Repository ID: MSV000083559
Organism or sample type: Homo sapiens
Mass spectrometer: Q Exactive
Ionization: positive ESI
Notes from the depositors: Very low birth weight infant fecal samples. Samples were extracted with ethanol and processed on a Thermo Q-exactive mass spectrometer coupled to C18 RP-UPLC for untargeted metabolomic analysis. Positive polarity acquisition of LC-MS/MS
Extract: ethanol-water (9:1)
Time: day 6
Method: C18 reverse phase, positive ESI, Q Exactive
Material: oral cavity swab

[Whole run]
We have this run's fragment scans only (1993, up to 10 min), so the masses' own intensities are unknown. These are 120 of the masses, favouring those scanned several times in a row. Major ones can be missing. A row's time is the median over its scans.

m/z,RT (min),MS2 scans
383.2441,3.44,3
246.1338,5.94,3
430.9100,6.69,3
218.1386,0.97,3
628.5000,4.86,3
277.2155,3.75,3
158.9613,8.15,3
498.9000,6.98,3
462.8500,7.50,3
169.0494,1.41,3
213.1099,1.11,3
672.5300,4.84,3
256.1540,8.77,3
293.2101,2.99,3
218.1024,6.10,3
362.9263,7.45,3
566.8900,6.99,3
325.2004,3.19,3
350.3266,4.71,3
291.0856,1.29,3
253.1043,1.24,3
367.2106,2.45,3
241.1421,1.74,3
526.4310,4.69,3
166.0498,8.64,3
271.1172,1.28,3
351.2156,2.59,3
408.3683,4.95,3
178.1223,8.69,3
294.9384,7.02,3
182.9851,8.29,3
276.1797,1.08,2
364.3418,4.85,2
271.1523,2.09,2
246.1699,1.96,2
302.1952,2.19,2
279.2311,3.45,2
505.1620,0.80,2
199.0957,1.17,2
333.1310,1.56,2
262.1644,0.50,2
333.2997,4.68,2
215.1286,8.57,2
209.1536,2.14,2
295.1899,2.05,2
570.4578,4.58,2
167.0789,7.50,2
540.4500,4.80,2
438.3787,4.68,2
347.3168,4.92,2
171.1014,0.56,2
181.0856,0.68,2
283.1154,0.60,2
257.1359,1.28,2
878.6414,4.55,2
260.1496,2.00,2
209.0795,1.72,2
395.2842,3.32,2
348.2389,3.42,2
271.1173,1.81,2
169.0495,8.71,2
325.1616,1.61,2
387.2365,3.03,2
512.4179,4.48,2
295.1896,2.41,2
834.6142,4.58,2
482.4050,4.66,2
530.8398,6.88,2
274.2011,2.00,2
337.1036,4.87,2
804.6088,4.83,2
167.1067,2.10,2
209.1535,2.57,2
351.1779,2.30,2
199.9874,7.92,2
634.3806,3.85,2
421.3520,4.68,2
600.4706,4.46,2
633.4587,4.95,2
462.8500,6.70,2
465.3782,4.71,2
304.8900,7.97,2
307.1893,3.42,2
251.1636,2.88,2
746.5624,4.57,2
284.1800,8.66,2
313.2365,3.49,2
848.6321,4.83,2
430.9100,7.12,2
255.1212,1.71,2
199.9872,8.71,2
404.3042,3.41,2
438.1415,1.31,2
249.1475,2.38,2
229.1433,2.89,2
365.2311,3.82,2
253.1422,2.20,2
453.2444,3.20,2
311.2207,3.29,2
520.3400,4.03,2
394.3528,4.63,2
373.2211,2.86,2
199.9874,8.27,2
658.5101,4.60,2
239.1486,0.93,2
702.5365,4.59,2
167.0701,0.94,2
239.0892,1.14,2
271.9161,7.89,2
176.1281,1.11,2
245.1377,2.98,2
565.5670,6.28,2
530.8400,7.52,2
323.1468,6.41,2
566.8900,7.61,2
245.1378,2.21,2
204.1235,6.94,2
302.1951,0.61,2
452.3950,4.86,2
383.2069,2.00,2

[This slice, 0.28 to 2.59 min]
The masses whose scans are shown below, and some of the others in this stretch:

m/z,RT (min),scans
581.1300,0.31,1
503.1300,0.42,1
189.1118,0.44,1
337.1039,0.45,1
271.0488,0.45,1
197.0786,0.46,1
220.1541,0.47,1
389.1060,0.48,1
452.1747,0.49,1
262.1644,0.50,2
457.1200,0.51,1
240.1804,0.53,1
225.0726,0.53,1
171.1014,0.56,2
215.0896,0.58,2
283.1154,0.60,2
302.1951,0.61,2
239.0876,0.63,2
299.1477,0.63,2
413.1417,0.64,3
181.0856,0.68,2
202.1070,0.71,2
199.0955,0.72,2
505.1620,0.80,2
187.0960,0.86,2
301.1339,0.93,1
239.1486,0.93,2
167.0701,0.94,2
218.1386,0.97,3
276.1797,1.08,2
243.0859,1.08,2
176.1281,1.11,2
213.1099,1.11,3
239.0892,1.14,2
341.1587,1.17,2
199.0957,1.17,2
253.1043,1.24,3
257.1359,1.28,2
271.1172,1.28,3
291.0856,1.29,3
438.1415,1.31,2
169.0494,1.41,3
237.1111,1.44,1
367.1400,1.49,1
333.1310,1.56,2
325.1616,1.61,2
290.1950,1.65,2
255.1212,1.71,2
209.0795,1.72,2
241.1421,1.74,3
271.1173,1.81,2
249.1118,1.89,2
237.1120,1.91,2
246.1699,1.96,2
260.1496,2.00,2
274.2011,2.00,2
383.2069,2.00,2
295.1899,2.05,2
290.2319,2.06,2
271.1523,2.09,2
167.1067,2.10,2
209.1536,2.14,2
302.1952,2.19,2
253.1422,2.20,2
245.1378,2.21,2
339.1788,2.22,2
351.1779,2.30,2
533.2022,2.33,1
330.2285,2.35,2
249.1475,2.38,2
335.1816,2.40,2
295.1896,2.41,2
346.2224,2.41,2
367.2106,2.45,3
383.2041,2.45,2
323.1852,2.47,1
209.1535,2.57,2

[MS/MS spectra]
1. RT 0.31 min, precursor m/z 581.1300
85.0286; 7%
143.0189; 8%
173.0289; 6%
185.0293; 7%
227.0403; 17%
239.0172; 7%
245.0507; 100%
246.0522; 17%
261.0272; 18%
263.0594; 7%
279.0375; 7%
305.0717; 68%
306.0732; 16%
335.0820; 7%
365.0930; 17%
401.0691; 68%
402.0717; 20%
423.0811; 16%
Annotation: Neutral losses: C6H12O6 to 401.0691. Fragments with one fitting formula: 85.0286 C4H5O2+.

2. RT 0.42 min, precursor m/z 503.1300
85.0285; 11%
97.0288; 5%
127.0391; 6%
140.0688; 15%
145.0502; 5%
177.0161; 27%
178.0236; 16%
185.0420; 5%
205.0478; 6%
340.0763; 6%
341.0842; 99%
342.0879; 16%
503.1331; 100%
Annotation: Fragments with one fitting formula: 97.0288 C5H5O2+, 85.0285 C4H5O2+.

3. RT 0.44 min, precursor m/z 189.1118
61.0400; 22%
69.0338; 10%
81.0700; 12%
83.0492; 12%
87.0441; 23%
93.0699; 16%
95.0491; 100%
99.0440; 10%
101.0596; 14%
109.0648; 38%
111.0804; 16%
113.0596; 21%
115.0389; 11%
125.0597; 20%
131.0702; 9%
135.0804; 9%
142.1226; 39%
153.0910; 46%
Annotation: C9H17O4+; most likely C9H16O4 as [M+H]+. No structure assigned.
Peak assignments: 69.0338 C4H5O+ | 81.0700 C6H9+ | 83.0492 C5H7O+ | 87.0441 C4H7O2+ | 93.0699 C7H9+ | 95.0491 C6H7O+ | 99.0440 C5H7O2+ (C4H10O2 lost) | 101.0596 C5H9O2+ (C4H8O2 lost) | 109.0648 C7H9O+ | 111.0804 C7H11O+ (C2H6O3 lost) | 113.0596 C6H9O2+ (C3H8O2 lost) | 115.0389 C5H7O3+ (C4H10O lost) | 125.0597 C7H9O2+ | 131.0702 C6H11O3+ (C3H6O lost) | 153.0910 C9H13O2+ (2 H2O lost)

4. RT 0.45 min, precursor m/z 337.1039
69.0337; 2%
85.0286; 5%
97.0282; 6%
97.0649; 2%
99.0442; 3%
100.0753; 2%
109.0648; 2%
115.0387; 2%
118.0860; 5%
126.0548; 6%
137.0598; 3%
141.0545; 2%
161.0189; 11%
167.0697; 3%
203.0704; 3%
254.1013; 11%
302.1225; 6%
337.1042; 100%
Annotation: Ranked ion formulas (unconfirmed): C15H17N2O7+, score 0.10. Fragments with one fitting formula: 118.0860 C5H12NO2+, 115.0387 C5H7O3+, 85.0286 C4H5O2+.

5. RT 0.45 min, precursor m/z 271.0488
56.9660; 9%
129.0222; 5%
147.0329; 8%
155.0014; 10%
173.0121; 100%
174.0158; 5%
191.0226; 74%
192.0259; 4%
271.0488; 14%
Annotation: Reads as metal adduct ion.

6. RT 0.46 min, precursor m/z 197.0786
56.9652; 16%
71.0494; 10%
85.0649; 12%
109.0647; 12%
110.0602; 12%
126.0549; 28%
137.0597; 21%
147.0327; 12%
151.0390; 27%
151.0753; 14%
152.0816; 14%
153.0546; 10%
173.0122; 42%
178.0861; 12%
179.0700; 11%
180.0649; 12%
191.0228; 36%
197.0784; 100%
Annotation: Tentative composition C8H14NaO4+. This scan alone may not settle the call.

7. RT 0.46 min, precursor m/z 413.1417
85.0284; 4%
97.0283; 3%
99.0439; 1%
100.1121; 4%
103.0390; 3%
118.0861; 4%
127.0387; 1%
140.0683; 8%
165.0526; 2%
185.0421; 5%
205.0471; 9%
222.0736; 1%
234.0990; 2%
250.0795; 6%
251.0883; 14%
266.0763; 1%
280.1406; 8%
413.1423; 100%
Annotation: Tentative composition C17H26NaO10+.
Peak assignments: 85.0284 C4H5O2+ | 97.0283 C5H5O2+ | 99.0439 C5H7O2+ | 103.0390 C4H7O3+ | 127.0387 C6H7O3+ | 165.0526 C7H10NaO3+ | 185.0421 C6H10NaO5+ | 205.0471 C9H10NaO4+ | 250.0795 C11H15NaO5+• | 251.0883 C11H16NaO5+ | 413.1423 C17H26NaO10+ precursor

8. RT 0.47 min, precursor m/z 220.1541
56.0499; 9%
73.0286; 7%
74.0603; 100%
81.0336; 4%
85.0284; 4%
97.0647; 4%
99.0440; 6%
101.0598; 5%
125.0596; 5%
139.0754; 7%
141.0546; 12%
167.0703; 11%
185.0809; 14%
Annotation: Tentative composition C10H22NO4+.
Peak assignments: 56.0499 C3H6N+ | 73.0286 C3H5O2+ | 74.0603 C3H8NO+ | 81.0336 C5H5O+ | 85.0284 C4H5O2+ | 97.0647 C6H9O+ | 99.0440 C5H7O2+ | 101.0598 C5H9O2+ | 125.0596 C7H9O2+ | 139.0754 C8H11O2+

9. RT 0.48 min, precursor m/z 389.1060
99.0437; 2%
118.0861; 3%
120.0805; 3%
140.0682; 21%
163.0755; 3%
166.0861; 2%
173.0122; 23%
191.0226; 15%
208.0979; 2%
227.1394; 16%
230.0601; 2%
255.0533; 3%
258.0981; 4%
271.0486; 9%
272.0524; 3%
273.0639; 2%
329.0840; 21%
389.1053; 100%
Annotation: Neutral losses: C2H4O2 to 329.0840. Fragments with one fitting formula: 120.0805 C8H10N+, 118.0861 C5H12NO2+.

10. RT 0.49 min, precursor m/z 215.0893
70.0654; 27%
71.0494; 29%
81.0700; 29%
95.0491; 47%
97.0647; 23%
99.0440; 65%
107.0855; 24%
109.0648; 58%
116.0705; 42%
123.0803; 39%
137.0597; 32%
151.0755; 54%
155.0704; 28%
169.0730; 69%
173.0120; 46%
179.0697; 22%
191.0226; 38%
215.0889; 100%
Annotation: Fragments with one fitting formula: 70.0654 C4H8N+. Often a marker: 70.0654 (proline immonium); isomers are possible.

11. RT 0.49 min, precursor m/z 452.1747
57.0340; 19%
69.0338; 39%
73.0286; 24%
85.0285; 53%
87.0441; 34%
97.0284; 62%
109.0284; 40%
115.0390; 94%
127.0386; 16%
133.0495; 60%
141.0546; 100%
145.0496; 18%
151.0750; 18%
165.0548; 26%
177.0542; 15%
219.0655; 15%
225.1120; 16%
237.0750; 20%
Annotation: [M+NH4]+ of C18H26O12; a weak lead is COc1cc(OC2OC(COC3OCC(O)(CO)C3O)C(O)C(O)C2O)ccc1O or something close to it.
Structure candidates for C18H26O12 [M+NH4]+, most likely first: COc1cc(OC2OC(COC3OCC(O)(CO)C3O)C(O)C(O)C2O)ccc1O (32%) | COc1cc(OC2OC(CO)C(O)C(O)C2OC2OCC(O)(CO)C2O)ccc1O (5%) | none of these (63%)
Peak assignments: 57.0340 C3H5O+ | 69.0338 C4H5O+ | 73.0286 C3H5O2+ | 85.0285 C4H5O2+ | 87.0441 C4H7O2+ | 97.0284 C5H5O2+ | 109.0284 C6H5O2+ | 115.0390 C5H7O3+ | 127.0386 C6H7O3+ | 133.0495 C5H9O4+ | 141.0546 C7H9O3+ | 145.0496 C6H9O4+ | 151.0750 C9H11O2+ | 165.0548 C9H9O3+ | 177.0542 C10H9O3+ | 219.0655 C12H11O4+ | 225.1120 C12H17O4+ | 237.0750 C12H13O5+

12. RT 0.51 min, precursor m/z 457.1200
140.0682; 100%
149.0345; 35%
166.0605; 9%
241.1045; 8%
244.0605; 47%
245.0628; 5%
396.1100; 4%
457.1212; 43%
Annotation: Ranked ion formulas (unconfirmed): C17H21N4O11+, score 0.21.

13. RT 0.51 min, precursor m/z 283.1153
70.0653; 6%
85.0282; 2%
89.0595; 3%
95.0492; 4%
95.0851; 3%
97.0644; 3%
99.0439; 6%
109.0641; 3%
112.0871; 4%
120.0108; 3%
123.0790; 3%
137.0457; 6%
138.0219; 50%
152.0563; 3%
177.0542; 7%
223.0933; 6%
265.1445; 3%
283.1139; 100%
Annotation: Neutral losses: C2H4O2 to 223.0933. Fragments with one fitting formula: 95.0851 C7H11+, 89.0595 C4H9O2+, 70.0653 C4H8N+.

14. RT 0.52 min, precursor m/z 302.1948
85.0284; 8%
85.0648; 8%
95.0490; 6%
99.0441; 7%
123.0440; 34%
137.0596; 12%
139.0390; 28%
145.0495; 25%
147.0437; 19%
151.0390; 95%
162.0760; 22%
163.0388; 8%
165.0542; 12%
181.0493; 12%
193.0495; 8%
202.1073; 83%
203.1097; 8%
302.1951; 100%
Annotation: Tentative composition C15H28NO5+.
Structure candidates for C15H27NO5 [M+H]+, most likely first: CC1(C)CC(O)CC(C)(C)N1CCOC(=O)CCC(=O)O (22%) | CC1(C)CC(O)CC(C)(C)N1CCOC(=O)CCOC=O (8%) | none of these (70%)
Peak assignments: 85.0284 C4H5O2+ | 85.0648 C5H9O+ | 95.0490 C6H7O+ | 99.0441 C5H7O2+ | 123.0440 C7H7O2+ | 137.0596 C8H9O2+ | 139.0390 C7H7O3+ | 145.0495 C6H9O4+ | 147.0437 C9H7O2+ | 151.0390 C8H7O3+ | 162.0760 C6H12NO4+ | 163.0388 C9H7O3+ | 165.0542 C9H9O3+ | 202.1073 C9H16NO4+ | 302.1951 C15H28NO5+ precursor

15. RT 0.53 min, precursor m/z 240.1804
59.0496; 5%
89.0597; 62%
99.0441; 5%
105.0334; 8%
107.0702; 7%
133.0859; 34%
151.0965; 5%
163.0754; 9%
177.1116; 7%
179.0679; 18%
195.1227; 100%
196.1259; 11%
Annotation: Likely 3,6,9,12-Tetraoxatetradecan-1-ol, CCOCCOCCOCCOCCO (C10H22O5, [M+NH4]+). Likely class: Organooxygen compounds.
Structure candidates for C10H22O5 [M+NH4]+, most likely first: 3,6,9,12-Tetraoxatetradecan-1-ol, CCOCCOCCOCCOCCO (70%) | none of these (30%)
Peak assignments: 59.0496 C3H7O+ | 89.0597 C4H9O2+ | 99.0441 C5H7O2+ | 107.0702 C4H11O3+ (*OCCOCCO) | 151.0965 C6H15O4+ (*OCCOCCOCCO) | 177.1116 C8H17O4+ | 195.1227 C8H19O5+ (C2H7N lost)

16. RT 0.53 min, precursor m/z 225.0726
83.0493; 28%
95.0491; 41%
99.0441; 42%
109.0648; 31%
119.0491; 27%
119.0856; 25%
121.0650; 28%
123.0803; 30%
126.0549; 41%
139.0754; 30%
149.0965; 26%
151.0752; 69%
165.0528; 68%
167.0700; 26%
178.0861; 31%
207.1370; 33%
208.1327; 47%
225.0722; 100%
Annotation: C9H14NaO5+; most likely C9H14O5 as [M+Na]+. No structure assigned.
Peak assignments: 83.0493 C5H7O+ | 95.0491 C6H7O+ | 99.0441 C5H7O2+ | 109.0648 C7H9O+ | 119.0491 C8H7O+ | 121.0650 C8H9O+ | 139.0754 C8H11O2+ (CH3NaO3 lost) | 151.0752 C9H11O2+ | 165.0528 C7H10NaO3+ (C2H4O2 lost) | 167.0700 C9H11O3+ | 225.0722 C9H14NaO5+ precursor

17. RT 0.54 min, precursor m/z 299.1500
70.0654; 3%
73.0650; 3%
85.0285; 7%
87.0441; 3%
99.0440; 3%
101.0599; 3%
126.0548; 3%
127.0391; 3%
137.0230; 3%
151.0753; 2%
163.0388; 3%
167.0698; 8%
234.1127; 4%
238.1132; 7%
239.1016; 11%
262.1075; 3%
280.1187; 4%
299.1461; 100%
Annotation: Fragments with one fitting formula: 87.0441 C4H7O2+, 85.0285 C4H5O2+, 70.0654 C4H8N+. Often a marker: 70.0654 (proline immonium); isomers are possible.

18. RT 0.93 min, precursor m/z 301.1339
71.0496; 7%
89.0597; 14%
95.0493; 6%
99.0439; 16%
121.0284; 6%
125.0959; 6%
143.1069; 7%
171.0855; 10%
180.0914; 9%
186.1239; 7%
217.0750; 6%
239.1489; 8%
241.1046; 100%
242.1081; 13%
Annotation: Fragments with one fitting formula: 89.0597 C4H9O2+, 71.0496 C4H7O+.

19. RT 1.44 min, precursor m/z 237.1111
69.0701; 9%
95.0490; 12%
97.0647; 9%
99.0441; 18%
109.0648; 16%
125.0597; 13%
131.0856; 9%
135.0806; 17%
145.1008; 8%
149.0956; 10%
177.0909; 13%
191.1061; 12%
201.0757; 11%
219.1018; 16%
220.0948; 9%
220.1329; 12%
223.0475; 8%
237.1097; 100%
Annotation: Tentative composition C11H18NaO4+. This scan alone may not settle the call.
Peak assignments: 69.0701 C5H9+ | 95.0490 C6H7O+ | 97.0647 C6H9O+ | 99.0441 C5H7O2+ | 109.0648 C7H9O+ | 125.0597 C7H9O2+ | 131.0856 C10H11+ | 145.1008 C11H13+ | 149.0956 C10H13O+ | 177.0909 C11H13O2+ | 237.1097 C11H18NaO4+ precursor

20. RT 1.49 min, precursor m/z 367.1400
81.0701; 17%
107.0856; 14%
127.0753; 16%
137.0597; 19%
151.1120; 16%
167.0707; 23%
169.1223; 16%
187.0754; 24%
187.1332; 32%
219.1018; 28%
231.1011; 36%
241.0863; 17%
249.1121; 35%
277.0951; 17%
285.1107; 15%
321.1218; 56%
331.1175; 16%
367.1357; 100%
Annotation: Ranked ion formulas (unconfirmed): C19H19N4O4+, score 0.65. The first would be C19H18N4O4 as [M+H]+. Assuming C19H19N4O4+: peaks explained: 331.1175 C19H15N4O2+, 241.0863 C15H13O3+, 231.1011 C14H15O3+, 219.1018 C13H15O3+, 187.0754 C12H11O2+, 167.0707 C9H11O3+, 137.0597 C8H9O2+, 127.0753 C7H11O2+, 107.0856 C8H11+, 81.0701 C6H9+.

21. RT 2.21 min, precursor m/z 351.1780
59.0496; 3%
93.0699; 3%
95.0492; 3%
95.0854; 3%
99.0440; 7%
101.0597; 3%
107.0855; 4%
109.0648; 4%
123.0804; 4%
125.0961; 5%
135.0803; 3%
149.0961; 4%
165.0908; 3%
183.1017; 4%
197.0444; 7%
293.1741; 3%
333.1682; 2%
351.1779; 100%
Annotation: C17H28NaO6+; most likely C17H28O6 as [M+Na]+. No structure assigned. This scan alone may not settle the call.
Peak assignments: 59.0496 C3H7O+ | 93.0699 C7H9+ | 95.0492 C6H7O+ | 95.0854 C7H11+ | 99.0440 C5H7O2+ | 101.0597 C5H9O2+ | 107.0855 C8H11+ | 109.0648 C7H9O+ | 149.0961 C10H13O+ | 165.0908 C10H13O2+ | 183.1017 C10H15O3+ | 197.0444 C9H9O5+ | 333.1682 C17H26NaO5+ (H2O lost) | 351.1779 C17H28NaO6+ precursor

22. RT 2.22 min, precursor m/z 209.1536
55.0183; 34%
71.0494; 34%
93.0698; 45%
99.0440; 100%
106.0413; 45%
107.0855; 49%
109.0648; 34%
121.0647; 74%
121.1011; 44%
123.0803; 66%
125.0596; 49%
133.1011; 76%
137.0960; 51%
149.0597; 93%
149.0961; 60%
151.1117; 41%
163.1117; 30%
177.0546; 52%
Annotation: C13H21O2+; most likely C13H20O2 as [M+H]+. No structure assigned.
Peak assignments: 55.0183 C3H3O+ | 71.0494 C4H7O+ | 93.0698 C7H9+ | 99.0440 C5H7O2+ | 106.0413 C7H6O+• | 107.0855 C8H11+ | 109.0648 C7H9O+ | 121.0647 C8H9O+ (C5H12O lost) | 125.0596 C7H9O2+ (C6H12 lost) | 137.0960 C9H13O+ (C4H8O lost) | 149.0961 C10H13O+ (C3H8O lost) | 151.1117 C10H15O+ (C3H6O lost) | 163.1117 C11H15O+ (C2H6O lost)

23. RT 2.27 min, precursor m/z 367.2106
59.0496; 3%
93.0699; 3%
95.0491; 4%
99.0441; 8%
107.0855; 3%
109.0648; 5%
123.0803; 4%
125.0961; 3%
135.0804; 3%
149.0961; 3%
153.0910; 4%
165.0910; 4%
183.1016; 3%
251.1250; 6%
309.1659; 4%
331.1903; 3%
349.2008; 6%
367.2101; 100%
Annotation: Tentatively the lipid FA 18:2;O4 (C18H32O6, [M+Na]+).
Peak assignments: 59.0496 C3H7O+ | 93.0699 C7H9+ | 95.0491 C6H7O+ | 99.0441 C5H7O2+ | 107.0855 C8H11+ | 109.0648 C7H9O+ | 149.0961 C10H13O+ | 153.0910 C9H13O2+ | 165.0910 C10H13O2+ | 183.1016 C10H15O3+ | 251.1250 C12H20NaO4+ | 309.1659 C15H26NaO5+ (C3H6O lost) | 349.2008 C18H30NaO5+ (H2O lost) | 367.2101 C18H32NaO6+ precursor

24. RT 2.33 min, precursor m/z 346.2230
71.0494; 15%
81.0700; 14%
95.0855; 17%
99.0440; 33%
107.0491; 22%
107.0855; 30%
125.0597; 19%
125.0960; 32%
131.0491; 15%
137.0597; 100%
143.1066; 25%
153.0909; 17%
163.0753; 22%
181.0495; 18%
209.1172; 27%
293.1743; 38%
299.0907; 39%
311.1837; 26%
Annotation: C17H32NO6+; most likely C17H28O6 as [M+NH4]+. No structure assigned.
Peak assignments: 71.0494 C4H7O+ | 81.0700 C6H9+ | 95.0855 C7H11+ | 99.0440 C5H7O2+ | 107.0491 C7H7O+ | 107.0855 C8H11+ | 125.0597 C7H9O2+ | 131.0491 C9H7O+ | 137.0597 C8H9O2+ | 143.1066 C8H15O2+ | 153.0909 C9H13O2+ | 163.0753 C10H11O2+ | 181.0495 C9H9O4+ | 293.1743 C17H25O4+ (2 H2O + NH3 lost) | 311.1837 C17H27O5+ (H2O + NH3 lost)

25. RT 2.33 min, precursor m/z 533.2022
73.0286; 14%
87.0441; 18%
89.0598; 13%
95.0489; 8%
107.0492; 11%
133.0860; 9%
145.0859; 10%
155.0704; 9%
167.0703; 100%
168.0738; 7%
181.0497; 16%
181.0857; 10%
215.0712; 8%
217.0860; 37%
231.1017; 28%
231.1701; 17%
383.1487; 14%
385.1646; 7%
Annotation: Ion formula C27H33O11+; adduct and structure open.
Peak assignments: 73.0286 C3H5O2+ | 87.0441 C4H7O2+ | 89.0598 C4H9O2+ | 95.0489 C6H7O+ | 107.0492 C7H7O+ | 145.0859 C7H13O3+ | 155.0704 C8H11O3+ | 167.0703 C9H11O3+ | 181.0497 C9H9O4+ | 181.0857 C10H13O3+ | 215.0712 C13H11O3+ | 217.0860 C13H13O3+ | 231.1017 C14H15O3+ | 383.1487 C22H23O6+ | 385.1646 C22H25O6+

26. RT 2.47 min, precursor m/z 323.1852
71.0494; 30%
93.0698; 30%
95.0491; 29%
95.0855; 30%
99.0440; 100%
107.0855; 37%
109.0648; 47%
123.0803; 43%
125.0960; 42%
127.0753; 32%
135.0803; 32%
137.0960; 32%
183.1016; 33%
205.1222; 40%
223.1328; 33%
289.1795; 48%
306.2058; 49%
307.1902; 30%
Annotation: Ion formula C18H27O5+; adduct and structure open.
Peak assignments: 71.0494 C4H7O+ | 93.0698 C7H9+ | 95.0491 C6H7O+ | 95.0855 C7H11+ | 99.0440 C5H7O2+ | 107.0855 C8H11+ | 109.0648 C7H9O+ | 127.0753 C7H11O2+ | 137.0960 C9H13O+ | 183.1016 C10H15O3+ | 205.1222 C13H17O2+ | 223.1328 C13H19O3+

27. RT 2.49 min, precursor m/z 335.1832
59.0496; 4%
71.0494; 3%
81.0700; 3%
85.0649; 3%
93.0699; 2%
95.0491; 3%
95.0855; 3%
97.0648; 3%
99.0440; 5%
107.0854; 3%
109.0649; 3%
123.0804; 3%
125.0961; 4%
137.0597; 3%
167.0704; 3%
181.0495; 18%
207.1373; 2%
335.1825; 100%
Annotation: C17H28NaO5+; most likely C17H28O5 as [M+Na]+. No structure assigned. This scan alone may not settle the call.
Peak assignments: 59.0496 C3H7O+ | 71.0494 C4H7O+ | 81.0700 C6H9+ | 85.0649 C5H9O+ | 93.0699 C7H9+ | 95.0491 C6H7O+ | 95.0855 C7H11+ | 97.0648 C6H9O+ | 99.0440 C5H7O2+ | 107.0854 C8H11+ | 109.0649 C7H9O+ | 137.0597 C8H9O2+ | 167.0704 C9H11O3+ | 181.0495 C9H9O4+ | 207.1373 C13H19O2+ | 335.1825 C17H28NaO5+ precursor

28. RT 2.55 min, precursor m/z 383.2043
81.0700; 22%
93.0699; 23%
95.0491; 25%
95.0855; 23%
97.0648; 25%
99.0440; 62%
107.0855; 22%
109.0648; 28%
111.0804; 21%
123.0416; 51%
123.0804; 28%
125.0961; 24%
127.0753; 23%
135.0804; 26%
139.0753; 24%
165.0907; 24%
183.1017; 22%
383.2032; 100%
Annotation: Ranked ion formulas (unconfirmed): C18H32NaO7+, score 0.15. Fragments with one fitting formula: 107.0855 C8H11+, 95.0855 C7H11+, 93.0699 C7H9+, 81.0700 C6H9+.

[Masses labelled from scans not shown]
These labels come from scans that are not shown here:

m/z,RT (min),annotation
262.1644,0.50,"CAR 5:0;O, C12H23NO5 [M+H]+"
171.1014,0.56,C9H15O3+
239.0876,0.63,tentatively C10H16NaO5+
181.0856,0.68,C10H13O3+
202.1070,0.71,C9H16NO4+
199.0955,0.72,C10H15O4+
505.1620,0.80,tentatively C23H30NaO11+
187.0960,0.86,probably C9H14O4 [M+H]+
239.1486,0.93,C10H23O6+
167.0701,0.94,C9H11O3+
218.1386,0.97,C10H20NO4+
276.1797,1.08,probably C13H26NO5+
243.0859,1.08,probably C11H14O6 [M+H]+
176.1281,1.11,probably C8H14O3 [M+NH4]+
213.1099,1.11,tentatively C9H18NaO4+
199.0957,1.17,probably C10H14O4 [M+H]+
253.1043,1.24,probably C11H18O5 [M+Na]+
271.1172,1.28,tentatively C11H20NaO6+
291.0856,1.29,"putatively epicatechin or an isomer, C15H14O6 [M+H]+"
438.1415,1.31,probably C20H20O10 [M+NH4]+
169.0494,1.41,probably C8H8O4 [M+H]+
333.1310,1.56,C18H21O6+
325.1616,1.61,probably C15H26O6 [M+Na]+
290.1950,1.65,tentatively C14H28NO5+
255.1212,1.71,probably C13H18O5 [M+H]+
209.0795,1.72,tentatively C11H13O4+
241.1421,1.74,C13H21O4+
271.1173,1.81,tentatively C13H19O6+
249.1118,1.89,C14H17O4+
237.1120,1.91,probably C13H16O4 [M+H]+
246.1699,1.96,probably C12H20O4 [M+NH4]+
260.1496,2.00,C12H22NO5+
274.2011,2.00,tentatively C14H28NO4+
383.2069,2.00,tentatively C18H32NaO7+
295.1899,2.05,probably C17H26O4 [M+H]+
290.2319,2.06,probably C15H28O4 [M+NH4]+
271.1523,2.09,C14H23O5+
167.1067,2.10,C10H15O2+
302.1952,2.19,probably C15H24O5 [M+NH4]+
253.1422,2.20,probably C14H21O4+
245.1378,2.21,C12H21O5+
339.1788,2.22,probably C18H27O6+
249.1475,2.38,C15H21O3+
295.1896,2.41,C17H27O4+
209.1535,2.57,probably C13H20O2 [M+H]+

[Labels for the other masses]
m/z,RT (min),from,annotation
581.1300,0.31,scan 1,unknown
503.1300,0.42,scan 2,unknown
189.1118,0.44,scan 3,probably C9H16O4 [M+H]+
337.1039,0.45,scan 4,unknown
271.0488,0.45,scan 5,probably a metal adduct ion
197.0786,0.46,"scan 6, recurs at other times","tentatively C8H14NaO4+ (perhaps background, or a peak's tail)"
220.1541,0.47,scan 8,tentatively C10H22NO4+
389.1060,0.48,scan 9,unknown
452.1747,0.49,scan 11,"tentatively COc1cc(OC2OC(COC3OCC(O)(CO)C3O)C(O)C(O)C2O)ccc1O or an isomer, C18H26O12 [M+NH4]+"
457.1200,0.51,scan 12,unknown
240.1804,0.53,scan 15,"likely 3,6,9,12-Tetraoxatetradecan-1-ol, C10H22O5 [M+NH4]+, usually a lab contaminant"
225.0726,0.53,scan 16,probably C9H14O5 [M+Na]+
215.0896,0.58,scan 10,unknown
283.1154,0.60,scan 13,unknown
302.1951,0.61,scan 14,tentatively C15H28NO5+
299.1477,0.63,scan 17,unknown
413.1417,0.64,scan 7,tentatively C17H26NaO10+
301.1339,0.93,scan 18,unknown
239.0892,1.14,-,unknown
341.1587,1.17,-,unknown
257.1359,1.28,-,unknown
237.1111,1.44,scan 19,tentatively C11H18NaO4+
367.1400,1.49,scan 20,unknown
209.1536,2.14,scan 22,probably C13H20O2 [M+H]+
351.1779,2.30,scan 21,probably C17H28O6 [M+Na]+
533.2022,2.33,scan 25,C27H33O11+
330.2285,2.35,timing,probably [M+NH4]+ of the molecule that gives 335.1816 (C17H28O5)
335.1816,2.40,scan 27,probably C17H28O5 [M+Na]+
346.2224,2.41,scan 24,probably C17H28O6 [M+NH4]+
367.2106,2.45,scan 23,"tentatively FA 18:2;O4, C18H32O6 [M+Na]+"
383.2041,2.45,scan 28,unknown
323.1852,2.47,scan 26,C18H27O5+

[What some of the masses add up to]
- At 2.40 min, 2 masses probably come from one molecule, C17H28O5: 335.1816 [M+Na]+ and 330.2285 [M+NH4]+.